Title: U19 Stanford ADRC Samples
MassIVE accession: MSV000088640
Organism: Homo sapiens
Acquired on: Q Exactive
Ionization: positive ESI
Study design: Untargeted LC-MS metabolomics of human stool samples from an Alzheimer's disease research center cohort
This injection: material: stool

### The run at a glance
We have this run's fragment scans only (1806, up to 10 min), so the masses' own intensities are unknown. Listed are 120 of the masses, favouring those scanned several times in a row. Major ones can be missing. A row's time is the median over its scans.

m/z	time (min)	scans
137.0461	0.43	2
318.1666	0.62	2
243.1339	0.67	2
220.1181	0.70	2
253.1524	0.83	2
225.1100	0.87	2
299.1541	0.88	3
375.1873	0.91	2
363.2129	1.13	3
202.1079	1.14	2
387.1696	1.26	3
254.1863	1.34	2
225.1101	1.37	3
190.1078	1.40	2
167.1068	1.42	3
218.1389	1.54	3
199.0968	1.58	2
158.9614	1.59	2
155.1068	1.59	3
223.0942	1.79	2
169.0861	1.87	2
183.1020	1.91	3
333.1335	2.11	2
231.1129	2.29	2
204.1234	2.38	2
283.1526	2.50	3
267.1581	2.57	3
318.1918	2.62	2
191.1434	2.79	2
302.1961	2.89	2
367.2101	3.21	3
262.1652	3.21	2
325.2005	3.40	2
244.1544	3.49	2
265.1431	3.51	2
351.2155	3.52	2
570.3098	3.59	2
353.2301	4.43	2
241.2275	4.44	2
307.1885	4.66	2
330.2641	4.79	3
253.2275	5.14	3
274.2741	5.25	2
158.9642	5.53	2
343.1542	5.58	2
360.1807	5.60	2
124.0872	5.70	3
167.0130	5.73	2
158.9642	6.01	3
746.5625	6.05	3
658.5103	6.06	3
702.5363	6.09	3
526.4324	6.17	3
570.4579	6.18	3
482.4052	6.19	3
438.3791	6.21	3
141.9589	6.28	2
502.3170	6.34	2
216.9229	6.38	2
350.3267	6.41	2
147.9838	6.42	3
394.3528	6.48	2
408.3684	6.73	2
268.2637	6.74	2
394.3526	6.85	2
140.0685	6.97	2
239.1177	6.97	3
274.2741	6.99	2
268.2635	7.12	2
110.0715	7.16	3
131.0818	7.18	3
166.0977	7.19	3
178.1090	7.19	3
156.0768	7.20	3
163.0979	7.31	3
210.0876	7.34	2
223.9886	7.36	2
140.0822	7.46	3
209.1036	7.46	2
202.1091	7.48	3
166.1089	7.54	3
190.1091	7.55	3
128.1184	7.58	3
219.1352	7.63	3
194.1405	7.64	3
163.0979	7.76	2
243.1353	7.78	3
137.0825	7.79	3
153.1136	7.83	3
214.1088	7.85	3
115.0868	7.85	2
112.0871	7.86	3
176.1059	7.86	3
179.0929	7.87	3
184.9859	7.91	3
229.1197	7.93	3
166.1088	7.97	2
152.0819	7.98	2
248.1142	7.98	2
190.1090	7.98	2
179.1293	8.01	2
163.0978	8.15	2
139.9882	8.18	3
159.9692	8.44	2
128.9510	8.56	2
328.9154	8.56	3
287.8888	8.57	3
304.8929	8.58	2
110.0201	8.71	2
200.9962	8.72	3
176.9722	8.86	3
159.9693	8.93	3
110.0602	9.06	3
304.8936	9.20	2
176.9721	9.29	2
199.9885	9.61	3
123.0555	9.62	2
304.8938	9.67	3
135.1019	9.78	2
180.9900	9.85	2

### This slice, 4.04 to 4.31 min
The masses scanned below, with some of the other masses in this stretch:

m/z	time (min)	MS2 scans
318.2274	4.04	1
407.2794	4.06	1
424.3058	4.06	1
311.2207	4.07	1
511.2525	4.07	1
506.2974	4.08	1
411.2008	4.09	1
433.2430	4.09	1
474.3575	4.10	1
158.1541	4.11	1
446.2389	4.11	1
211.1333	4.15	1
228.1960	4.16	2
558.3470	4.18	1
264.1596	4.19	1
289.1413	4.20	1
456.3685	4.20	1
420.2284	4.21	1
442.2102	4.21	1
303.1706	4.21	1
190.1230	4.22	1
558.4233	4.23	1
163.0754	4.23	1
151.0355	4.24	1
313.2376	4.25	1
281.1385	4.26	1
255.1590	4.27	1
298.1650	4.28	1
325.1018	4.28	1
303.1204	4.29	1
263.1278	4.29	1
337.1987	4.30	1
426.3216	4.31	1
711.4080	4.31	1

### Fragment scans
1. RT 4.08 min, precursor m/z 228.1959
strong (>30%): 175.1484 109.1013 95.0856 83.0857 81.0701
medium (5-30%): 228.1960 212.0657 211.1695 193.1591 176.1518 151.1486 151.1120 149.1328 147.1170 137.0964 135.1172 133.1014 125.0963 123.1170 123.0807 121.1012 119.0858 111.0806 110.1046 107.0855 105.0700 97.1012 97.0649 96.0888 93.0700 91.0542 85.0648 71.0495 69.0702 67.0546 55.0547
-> The ion is C13H26NO2+. Confidence 1.00. Likely class: Fatty Acyls.
Peak formulas, by exact mass: 228.1960 = C13H26NO2+ (precursor) | 211.1695 = C13H23O2+ (NH3 lost) | 193.1591 = C13H21O+ (H2O + NH3 lost) | 175.1484 = C13H19+ (2 H2O + NH3 lost) | 151.1486 = C11H19+ (C2H7NO2 lost) | 151.1120 = C10H15O+ | 149.1328 = C11H17+ | 147.1170 = C11H15+ | 135.1172 = C10H15+ | 133.1014 = C10H13+ | 125.0963 = C8H13O+ | 123.1170 = C9H15+ | 123.0807 = C8H11O+ | 121.1012 = C9H13+ | 119.0858 = C9H11+ | 111.0806 = C7H11O+ | 109.1013 = C8H13+ | 107.0855 = C8H11+ | 105.0700 = C8H9+ | 97.1012 = C7H13+ | 97.0649 = C6H9O+ | 95.0856 = C7H11+ | 93.0700 = C7H9+ | 91.0542 = C7H7+ | 85.0648 = C5H9O+ | 83.0857 = C6H11+ | 81.0701 = C6H9+ | 71.0495 = C4H7O+ | 69.0702 = C5H9+ | 67.0546 = C5H7+ | 55.0547 = C4H7+

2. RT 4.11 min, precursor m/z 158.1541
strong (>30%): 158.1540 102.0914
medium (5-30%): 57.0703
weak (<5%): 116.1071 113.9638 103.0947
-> Likely formula C9H19NO ([M+H]+, ion C9H20NO+). Confidence 0.98.
Peak formulas, by exact mass: 158.1540 = C9H20NO+ (precursor) | 102.0914 = C5H12NO+ (C4H8 lost) | 57.0703 = C4H9+

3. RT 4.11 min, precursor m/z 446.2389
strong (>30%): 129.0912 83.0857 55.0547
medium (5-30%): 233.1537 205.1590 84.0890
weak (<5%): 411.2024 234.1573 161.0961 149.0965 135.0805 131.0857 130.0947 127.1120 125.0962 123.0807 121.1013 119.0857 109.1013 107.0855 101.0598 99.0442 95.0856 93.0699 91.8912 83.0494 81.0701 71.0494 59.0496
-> Likely formula C21H32O9 ([M+NH4]+, ion C21H36NO9+). Confidence 0.94.
Peak formulas, by exact mass: 233.1537 = C15H21O2+ | 205.1590 = C14H21O+ | 129.0912 = C7H13O2+ | 123.0807 = C8H11O+ | 121.1013 = C9H13+ | 99.0442 = C5H7O2+ | 83.0857 = C6H11+ | 55.0547 = C4H7+

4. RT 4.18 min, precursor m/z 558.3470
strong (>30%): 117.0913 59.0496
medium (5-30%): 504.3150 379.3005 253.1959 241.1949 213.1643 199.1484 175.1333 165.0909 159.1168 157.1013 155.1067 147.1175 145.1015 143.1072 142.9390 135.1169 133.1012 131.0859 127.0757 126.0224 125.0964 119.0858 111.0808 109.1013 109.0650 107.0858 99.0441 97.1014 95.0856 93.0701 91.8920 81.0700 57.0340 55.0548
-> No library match. Formula candidates: C29H52NO7S+, score 0.35. By mass alone: 159.1168 C12H15+, 157.1013 C12H13+, 155.1067 C9H15O2+, 147.1175 C11H15+, 145.1015 C11H13+, 143.1072 C8H15O2+, 135.1169 C10H15+, 133.1012 C10H13+, 131.0859 C10H11+, 127.0757 C7H11O2+, 125.0964 C8H13O+, 119.0858 C9H11+, 117.0913 C6H13O2+, 111.0808 C7H11O+, 109.1013 C8H13+, 109.0650 C7H9O+, 107.0858 C8H11+, 99.0441 C5H7O2+, 97.1014 C7H13+, 95.0856 C7H11+, 93.0701 C7H9+, 81.0700 C6H9+, 59.0496 C3H7O+, 57.0340 C3H5O+, 55.0548 C4H7+.

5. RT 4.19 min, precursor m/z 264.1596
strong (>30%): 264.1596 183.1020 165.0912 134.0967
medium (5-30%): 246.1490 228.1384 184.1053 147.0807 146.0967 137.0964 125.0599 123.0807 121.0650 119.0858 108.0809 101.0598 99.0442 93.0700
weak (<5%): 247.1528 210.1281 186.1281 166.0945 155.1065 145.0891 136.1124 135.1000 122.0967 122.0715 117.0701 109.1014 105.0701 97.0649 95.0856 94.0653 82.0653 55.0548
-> The ion is C15H22NO3+. Confidence 0.99.
Peak formulas, by exact mass: 264.1596 = C15H22NO3+ (precursor) | 246.1490 = C15H20NO2+ (H2O lost) | 228.1384 = C15H18NO+ (2 H2O lost) | 186.1281 = C13H16N+ (C2H6O3 lost) | 183.1020 = C10H15O3+ (C5H7N lost) | 165.0912 = C10H13O2+ (C5H9NO lost) | 147.0807 = C10H11O+ | 146.0967 = C10H12N+ | 137.0964 = C9H13O+ | 134.0967 = C9H12N+ | 125.0599 = C7H9O2+ | 123.0807 = C8H11O+ | 121.0650 = C8H9O+ | 119.0858 = C9H11+ | 108.0809 = C7H10N+ | 101.0598 = C5H9O2+ | 99.0442 = C5H7O2+ | 97.0649 = C6H9O+ | 95.0856 = C7H11+ | 93.0700 = C7H9+ | 82.0653 = C5H8N+ | 55.0548 = C4H7+

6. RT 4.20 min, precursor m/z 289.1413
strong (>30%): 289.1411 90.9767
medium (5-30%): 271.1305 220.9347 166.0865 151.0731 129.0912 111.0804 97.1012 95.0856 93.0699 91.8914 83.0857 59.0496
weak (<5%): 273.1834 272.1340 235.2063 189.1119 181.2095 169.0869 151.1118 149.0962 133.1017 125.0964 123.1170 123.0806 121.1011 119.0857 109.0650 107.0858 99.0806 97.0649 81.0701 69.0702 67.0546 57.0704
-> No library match. No confident formula. Losses from the precursor: H2O to 271.1305. By mass alone: 166.0865 C9H12NO2+, 151.1118 C10H15O+, 149.0962 C10H13O+, 133.1017 C10H13+, 129.0912 C7H13O2+, 125.0964 C8H13O+, 123.1170 C9H15+, 123.0806 C8H11O+, 121.1011 C9H13+, 119.0857 C9H11+, 111.0804 C7H11O+, 109.0650 C7H9O+, 107.0858 C8H11+, 99.0806 C6H11O+, 97.1012 C7H13+, 97.0649 C6H9O+, 95.0856 C7H11+, 93.0699 C7H9+, 83.0857 C6H11+, 81.0701 C6H9+, 69.0702 C5H9+, 67.0546 C5H7+, 59.0496 C3H7O+, 57.0704 C4H9+.

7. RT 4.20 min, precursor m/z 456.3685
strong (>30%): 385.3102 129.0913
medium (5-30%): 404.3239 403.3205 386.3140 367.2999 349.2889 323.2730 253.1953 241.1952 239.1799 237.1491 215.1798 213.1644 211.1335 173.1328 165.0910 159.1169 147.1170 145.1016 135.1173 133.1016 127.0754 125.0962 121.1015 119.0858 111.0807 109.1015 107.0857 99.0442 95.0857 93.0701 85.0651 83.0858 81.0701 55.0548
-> Likely formula C26H46O5 ([M+NH4]+, ion C26H50NO5+). Confidence 0.98.
Peak formulas, by exact mass: 403.3205 = C26H43O3+ (2 H2O + NH3 lost) | 385.3102 = C26H41O2+ | 367.2999 = C26H39O+ | 323.2730 = C24H35+ | 241.1952 = C18H25+ | 239.1799 = C18H23+ | 237.1491 = C14H21O3+ | 215.1798 = C16H23+ | 213.1644 = C16H21+ | 211.1335 = C12H19O3+ | 173.1328 = C13H17+ | 165.0910 = C10H13O2+ | 159.1169 = C12H15+ | 147.1170 = C11H15+ | 145.1016 = C11H13+ | 135.1173 = C10H15+ | 133.1016 = C10H13+ | 129.0913 = C7H13O2+ | 127.0754 = C7H11O2+ | 125.0962 = C8H13O+ | 121.1015 = C9H13+ | 119.0858 = C9H11+ | 111.0807 = C7H11O+ | 109.1015 = C8H13+ | 107.0857 = C8H11+ | 99.0442 = C5H7O2+ | 95.0857 = C7H11+ | 93.0701 = C7H9+ | 85.0651 = C5H9O+ | 83.0858 = C6H11+ | 81.0701 = C6H9+ | 55.0548 = C4H7+
Structure candidates for C26H46O5 [M+NH4]+, most likely first: 0.21 CC(O)C(O)CCC(C)C1CCC2C3C(O)CC4CC(O)CCC4(C)C3CC(O)C12C | 0.13 CC(CCC(O)CCO)C1CCC2C3C(O)CC4CC(O)CCC4(C)C3CC(O)C12C | 0.04 CCC(O)CCC1(C)CCC(O)C2C1CC(O)C1(C)C(C(C)CC(C)C(=O)O)CCC21 | 0.62 other

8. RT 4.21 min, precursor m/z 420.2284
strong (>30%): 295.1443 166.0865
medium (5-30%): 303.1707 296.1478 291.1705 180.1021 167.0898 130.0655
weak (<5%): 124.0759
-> Best ion formula, uncertain: C25H30N3O3+. Confidence 0.61.
Peak formulas, by exact mass: 303.1707 = C17H23N2O3+ | 295.1443 = C18H19N2O2+ | 291.1705 = C16H23N2O3+ | 180.1021 = C10H14NO2+ | 166.0865 = C9H12NO2+ | 130.0655 = C9H8N+

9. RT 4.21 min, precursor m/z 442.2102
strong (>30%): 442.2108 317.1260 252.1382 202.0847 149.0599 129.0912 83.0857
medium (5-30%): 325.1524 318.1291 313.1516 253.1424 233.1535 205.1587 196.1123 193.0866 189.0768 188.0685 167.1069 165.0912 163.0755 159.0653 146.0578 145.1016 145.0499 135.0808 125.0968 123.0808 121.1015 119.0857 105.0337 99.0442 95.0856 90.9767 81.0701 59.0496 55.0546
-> The ion is C18H36NO9S+. A better scan would help confirm this. Confidence 0.92.
Peak formulas, by exact mass: 442.2108 = C18H36NO9S+ (precursor) | 325.1524 = C16H23NO6+• | 317.1260 = C11H25O8S+ | 313.1516 = C15H23NO6+• | 233.1535 = C15H21O2+ | 205.1587 = C14H21O+ | 196.1123 = C14H14N+ | 193.0866 = C11H13O3+ | 189.0768 = C8H13O5+ | 167.1069 = C10H15O2+ | 165.0912 = C10H13O2+ | 163.0755 = C10H11O2+ | 159.0653 = C7H11O4+ | 149.0599 = C9H9O2+ | 145.1016 = C11H13+ | 145.0499 = C6H9O4+ | 135.0808 = C9H11O+ | 129.0912 = C7H13O2+ | 125.0968 = C8H13O+ | 123.0808 = C8H11O+ | 121.1015 = C9H13+ | 119.0857 = C9H11+ | 105.0337 = C7H5O+ | 99.0442 = C5H7O2+ | 95.0856 = C7H11+ | 83.0857 = C6H11+ | 81.0701 = C6H9+ | 59.0496 = C3H7O+ | 55.0546 = C4H7+

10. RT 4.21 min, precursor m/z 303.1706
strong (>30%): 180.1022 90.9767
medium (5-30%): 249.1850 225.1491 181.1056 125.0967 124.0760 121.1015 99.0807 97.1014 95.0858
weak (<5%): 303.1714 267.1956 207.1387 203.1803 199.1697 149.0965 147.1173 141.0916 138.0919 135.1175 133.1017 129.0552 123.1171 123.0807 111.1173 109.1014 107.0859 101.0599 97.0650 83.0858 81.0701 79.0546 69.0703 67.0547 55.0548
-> Best ion formula, uncertain: C17H23N2O3+. Confidence 0.77.
Peak formulas, by exact mass: 303.1714 = C17H23N2O3+ (precursor) | 225.1491 = C13H21O3+ (C4H2N2 lost) | 207.1387 = C13H19O2+ (C4H4N2O lost) | 203.1803 = C15H23+ (C2N2O3 lost) | 180.1022 = C10H14NO2+ | 138.0919 = C8H12NO+ | 125.0967 = C8H13O+ | 124.0760 = C7H10NO+ | 123.0807 = C8H11O+ | 121.1015 = C9H13+ | 109.1014 = C8H13+ | 101.0599 = C5H9O2+ | 99.0807 = C6H11O+ | 97.1014 = C7H13+ | 95.0858 = C7H11+ | 83.0858 = C6H11+ | 81.0701 = C6H9+ | 69.0703 = C5H9+

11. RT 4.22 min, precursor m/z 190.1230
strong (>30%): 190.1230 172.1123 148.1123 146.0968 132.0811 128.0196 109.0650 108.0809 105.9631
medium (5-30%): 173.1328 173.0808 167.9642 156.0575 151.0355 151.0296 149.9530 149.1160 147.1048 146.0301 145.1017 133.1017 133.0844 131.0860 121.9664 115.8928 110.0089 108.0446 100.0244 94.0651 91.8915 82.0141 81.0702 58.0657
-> Likely formula C12H15NO ([M+H]+, ion C12H16NO+). Confidence 0.80.
Peak formulas, by exact mass: 190.1230 = C12H16NO+ (precursor) | 172.1123 = C12H14N+ (H2O lost) | 148.1123 = C10H14N+ (C2H2O lost) | 146.0968 = C10H12N+ (C2H4O lost) | 145.1017 = C11H13+ (CH3NO lost) | 133.1017 = C10H13+ (C2H3NO lost) | 132.0811 = C9H10N+ (C3H6O lost) | 131.0860 = C10H11+ (C2H5NO lost) | 109.0650 = C7H9O+ (C5H7N lost) | 108.0809 = C7H10N+ (C5H6O lost) | 108.0446 = C6H6NO+ (C6H10 lost) | 94.0651 = C6H8N+ (C6H8O lost) | 81.0702 = C6H9+ | 58.0657 = C3H8N+
Structure candidates for C12H15NO [M+H]+, most likely first: 0.07 4-(4-methylanilino)pent-3-en-2-one, CC(=O)C=C(C)Nc1ccc(C)cc1 | 0.03 4-(3-methylanilino)pent-3-en-2-one, CC(=O)C=C(C)Nc1cccc(C)c1 | 0.90 other

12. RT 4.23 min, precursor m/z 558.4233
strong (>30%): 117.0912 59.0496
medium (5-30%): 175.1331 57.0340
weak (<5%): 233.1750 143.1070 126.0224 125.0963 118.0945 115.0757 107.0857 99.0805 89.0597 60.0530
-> [M+NH4]+ of C27H56O10, probably PPG (9), CC(O)COC(C)COC(C)COC(C)COC(C)COC(C)COC(C)COC(C)COC(C)CO. Confidence 0.89. Likely class: Organooxygen compounds.
Peak formulas, by exact mass: 175.1331 = C9H19O3+ | 117.0912 = C6H13O2+ | 115.0757 = C6H11O2+ | 59.0496 = C3H7O+ | 57.0340 = C3H5O+
Structure candidates for C27H56O10 [M+NH4]+, most likely first: 0.89 PPG (9), CC(O)COC(C)COC(C)COC(C)COC(C)COC(C)COC(C)COC(C)COC(C)CO | 0.11 other

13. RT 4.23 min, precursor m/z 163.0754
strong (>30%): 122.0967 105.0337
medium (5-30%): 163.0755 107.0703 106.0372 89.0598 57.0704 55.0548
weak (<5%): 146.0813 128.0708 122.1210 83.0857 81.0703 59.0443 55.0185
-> The ion is C10H11O2+. Confidence 1.00.
Peak formulas, by exact mass: 163.0755 = C10H11O2+ (precursor) | 105.0337 = C7H5O+ (C3H6O lost) | 55.0548 = C4H7+
Structure candidates for C10H10O2 [M+H]+, most likely first: 0.28 Benzoylacetone, CC(=O)CC(=O)c1ccccc1 | 0.10 Allyl benzoate, C=CCOC(=O)c1ccccc1 | 0.62 other

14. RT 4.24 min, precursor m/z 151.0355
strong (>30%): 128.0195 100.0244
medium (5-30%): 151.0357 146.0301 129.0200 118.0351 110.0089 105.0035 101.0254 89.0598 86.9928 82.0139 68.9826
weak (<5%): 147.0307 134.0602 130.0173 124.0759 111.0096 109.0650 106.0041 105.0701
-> Probably not a sample metabolite as such: magnesium adduct ion, MgC5H7N2O2+. Confidence 0.79.

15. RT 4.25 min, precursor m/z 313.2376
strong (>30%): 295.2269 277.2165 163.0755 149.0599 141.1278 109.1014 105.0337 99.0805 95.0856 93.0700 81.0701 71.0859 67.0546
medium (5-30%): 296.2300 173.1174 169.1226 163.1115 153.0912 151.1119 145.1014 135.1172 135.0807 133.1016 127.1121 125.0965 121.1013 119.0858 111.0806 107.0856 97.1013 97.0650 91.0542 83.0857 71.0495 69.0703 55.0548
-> Likely formula C18H32O4 ([M+H]+, ion C18H33O4+). Confidence 0.84.
Peak formulas, by exact mass: 295.2269 = C18H31O3+ (H2O lost) | 277.2165 = C18H29O2+ (2 H2O lost) | 173.1174 = C9H17O3+ | 169.1226 = C10H17O2+ | 163.1115 = C11H15O+ | 163.0755 = C10H11O2+ | 153.0912 = C9H13O2+ | 151.1119 = C10H15O+ | 149.0599 = C9H9O2+ | 145.1014 = C11H13+ | 141.1278 = C9H17O+ | 135.1172 = C10H15+ | 135.0807 = C9H11O+ | 133.1016 = C10H13+ | 127.1121 = C8H15O+ | 125.0965 = C8H13O+ | 121.1013 = C9H13+ | 119.0858 = C9H11+ | 111.0806 = C7H11O+ | 109.1014 = C8H13+ | 107.0856 = C8H11+ | 105.0337 = C7H5O+ | 99.0805 = C6H11O+ | 97.1013 = C7H13+ | 97.0650 = C6H9O+ | 95.0856 = C7H11+ | 93.0700 = C7H9+ | 91.0542 = C7H7+ | 83.0857 = C6H11+ | 81.0701 = C6H9+ | 71.0859 = C5H11+ | 71.0495 = C4H7O+ | 69.0703 = C5H9+ | 67.0546 = C5H7+ | 55.0548 = C4H7+

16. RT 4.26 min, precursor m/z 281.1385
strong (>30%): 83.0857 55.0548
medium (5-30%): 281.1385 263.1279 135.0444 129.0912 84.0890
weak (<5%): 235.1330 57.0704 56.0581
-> The ion is C15H21O5+. Confidence 1.00. Likely class: Benzene and substituted derivatives.
Peak formulas, by exact mass: 281.1385 = C15H21O5+ (precursor) | 263.1279 = C15H19O4+ (H2O lost) | 235.1330 = C14H19O3+ (CH2O2 lost) | 135.0444 = C8H7O2+ | 129.0912 = C7H13O2+ | 83.0857 = C6H11+ | 55.0548 = C4H7+

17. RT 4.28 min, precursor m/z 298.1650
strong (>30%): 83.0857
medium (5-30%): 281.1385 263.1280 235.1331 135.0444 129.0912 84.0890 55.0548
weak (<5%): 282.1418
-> [M+NH4]+ of C15H20O5, probably 3-(4-carboxy-4-methylpentoxy)-4-methylbenzoic acid, Cc1ccc(C(=O)O)cc1OCCCC(C)(C)C(=O)O. Confidence 0.72.
Peak formulas, by exact mass: 281.1385 = C15H21O5+ (NH3 lost) | 263.1280 = C15H19O4+ (H2O + NH3 lost) | 235.1331 = C14H19O3+ (CH5NO2 lost) | 135.0444 = C8H7O2+ (*c1cc(C(=O)O)ccc1C) | 129.0912 = C7H13O2+ (*CCCC(C)(C)C(=O)O) | 83.0857 = C6H11+ | 55.0548 = C4H7+
Structure candidates for C15H20O5 [M+NH4]+, most likely first: 0.72 3-(4-carboxy-4-methylpentoxy)-4-methylbenzoic acid, Cc1ccc(C(=O)O)cc1OCCCC(C)(C)C(=O)O | 0.28 other

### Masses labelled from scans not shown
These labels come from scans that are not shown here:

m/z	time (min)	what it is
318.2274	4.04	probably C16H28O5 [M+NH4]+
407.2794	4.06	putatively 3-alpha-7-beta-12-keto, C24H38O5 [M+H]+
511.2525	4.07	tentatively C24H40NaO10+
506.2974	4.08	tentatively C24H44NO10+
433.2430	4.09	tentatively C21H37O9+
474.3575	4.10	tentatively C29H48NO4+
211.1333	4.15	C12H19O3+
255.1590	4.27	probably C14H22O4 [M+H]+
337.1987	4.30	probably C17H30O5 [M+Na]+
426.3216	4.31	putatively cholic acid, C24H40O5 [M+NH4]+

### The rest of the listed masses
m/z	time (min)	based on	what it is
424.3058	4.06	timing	probably [M+NH4]+ of the molecule that gives 407.2794 (putatively 3-alpha-7-beta-12-keto)
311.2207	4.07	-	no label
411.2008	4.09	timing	probably [M+H-H2O]+ of the molecule that gives 446.2389 (C21H32O9)
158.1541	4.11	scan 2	probably C9H19NO [M+H]+
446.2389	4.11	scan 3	probably C21H32O9 [M+NH4]+
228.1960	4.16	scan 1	C13H26NO2+
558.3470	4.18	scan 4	no label
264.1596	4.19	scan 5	C15H22NO3+
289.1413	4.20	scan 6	no label
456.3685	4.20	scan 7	probably C26H46O5 [M+NH4]+
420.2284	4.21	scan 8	tentatively C25H30N3O3+
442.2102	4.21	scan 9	probably C18H36NO9S+
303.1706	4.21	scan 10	tentatively C17H23N2O3+
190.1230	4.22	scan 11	probably C12H15NO [M+H]+
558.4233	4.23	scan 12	likely PPG (9), C27H56O10 [M+NH4]+, usually a lab contaminant
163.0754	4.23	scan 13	C10H11O2+
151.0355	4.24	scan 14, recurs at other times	probably a magnesium adduct ion (perhaps background, or a peak's tail)
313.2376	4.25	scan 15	probably C18H32O4 [M+H]+
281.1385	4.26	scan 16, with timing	probably [M+H]+ of the molecule that gives 298.1650 (C15H20O5)
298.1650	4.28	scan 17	likely 3-(4-carboxy-4-methylpentoxy)-4-methylbenzoic acid, C15H20O5 [M+NH4]+
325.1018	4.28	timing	probably [M+2Na-H]+ of the molecule that gives 298.1650 (C15H20O5)
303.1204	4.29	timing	probably [M+Na]+ of the molecule that gives 298.1650 (C15H20O5)
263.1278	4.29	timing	probably [M+H-H2O]+ of the molecule that gives 298.1650 (C15H20O5)
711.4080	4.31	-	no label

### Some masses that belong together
- At 4.06 min, 2 masses probably come from one molecule, putatively 3-alpha-7-beta-12-keto (C24H38O5): 407.2794 [M+H]+ and 424.3058 [M+NH4]+.
- At 4.11 min, 2 masses probably come from one molecule, C21H32O9: 446.2389 [M+NH4]+ and 411.2008 [M+H-H2O]+.
- At 4.28 min, 5 masses probably come from one molecule, likely 3-(4-carboxy-4-methylpentoxy)-4-methylbenzoic acid (C15H20O5): 298.1650 [M+NH4]+, 281.1385 [M+H]+, 303.1204 [M+Na]+, 263.1278 [M+H-H2O]+ and 325.1018 [M+2Na-H]+.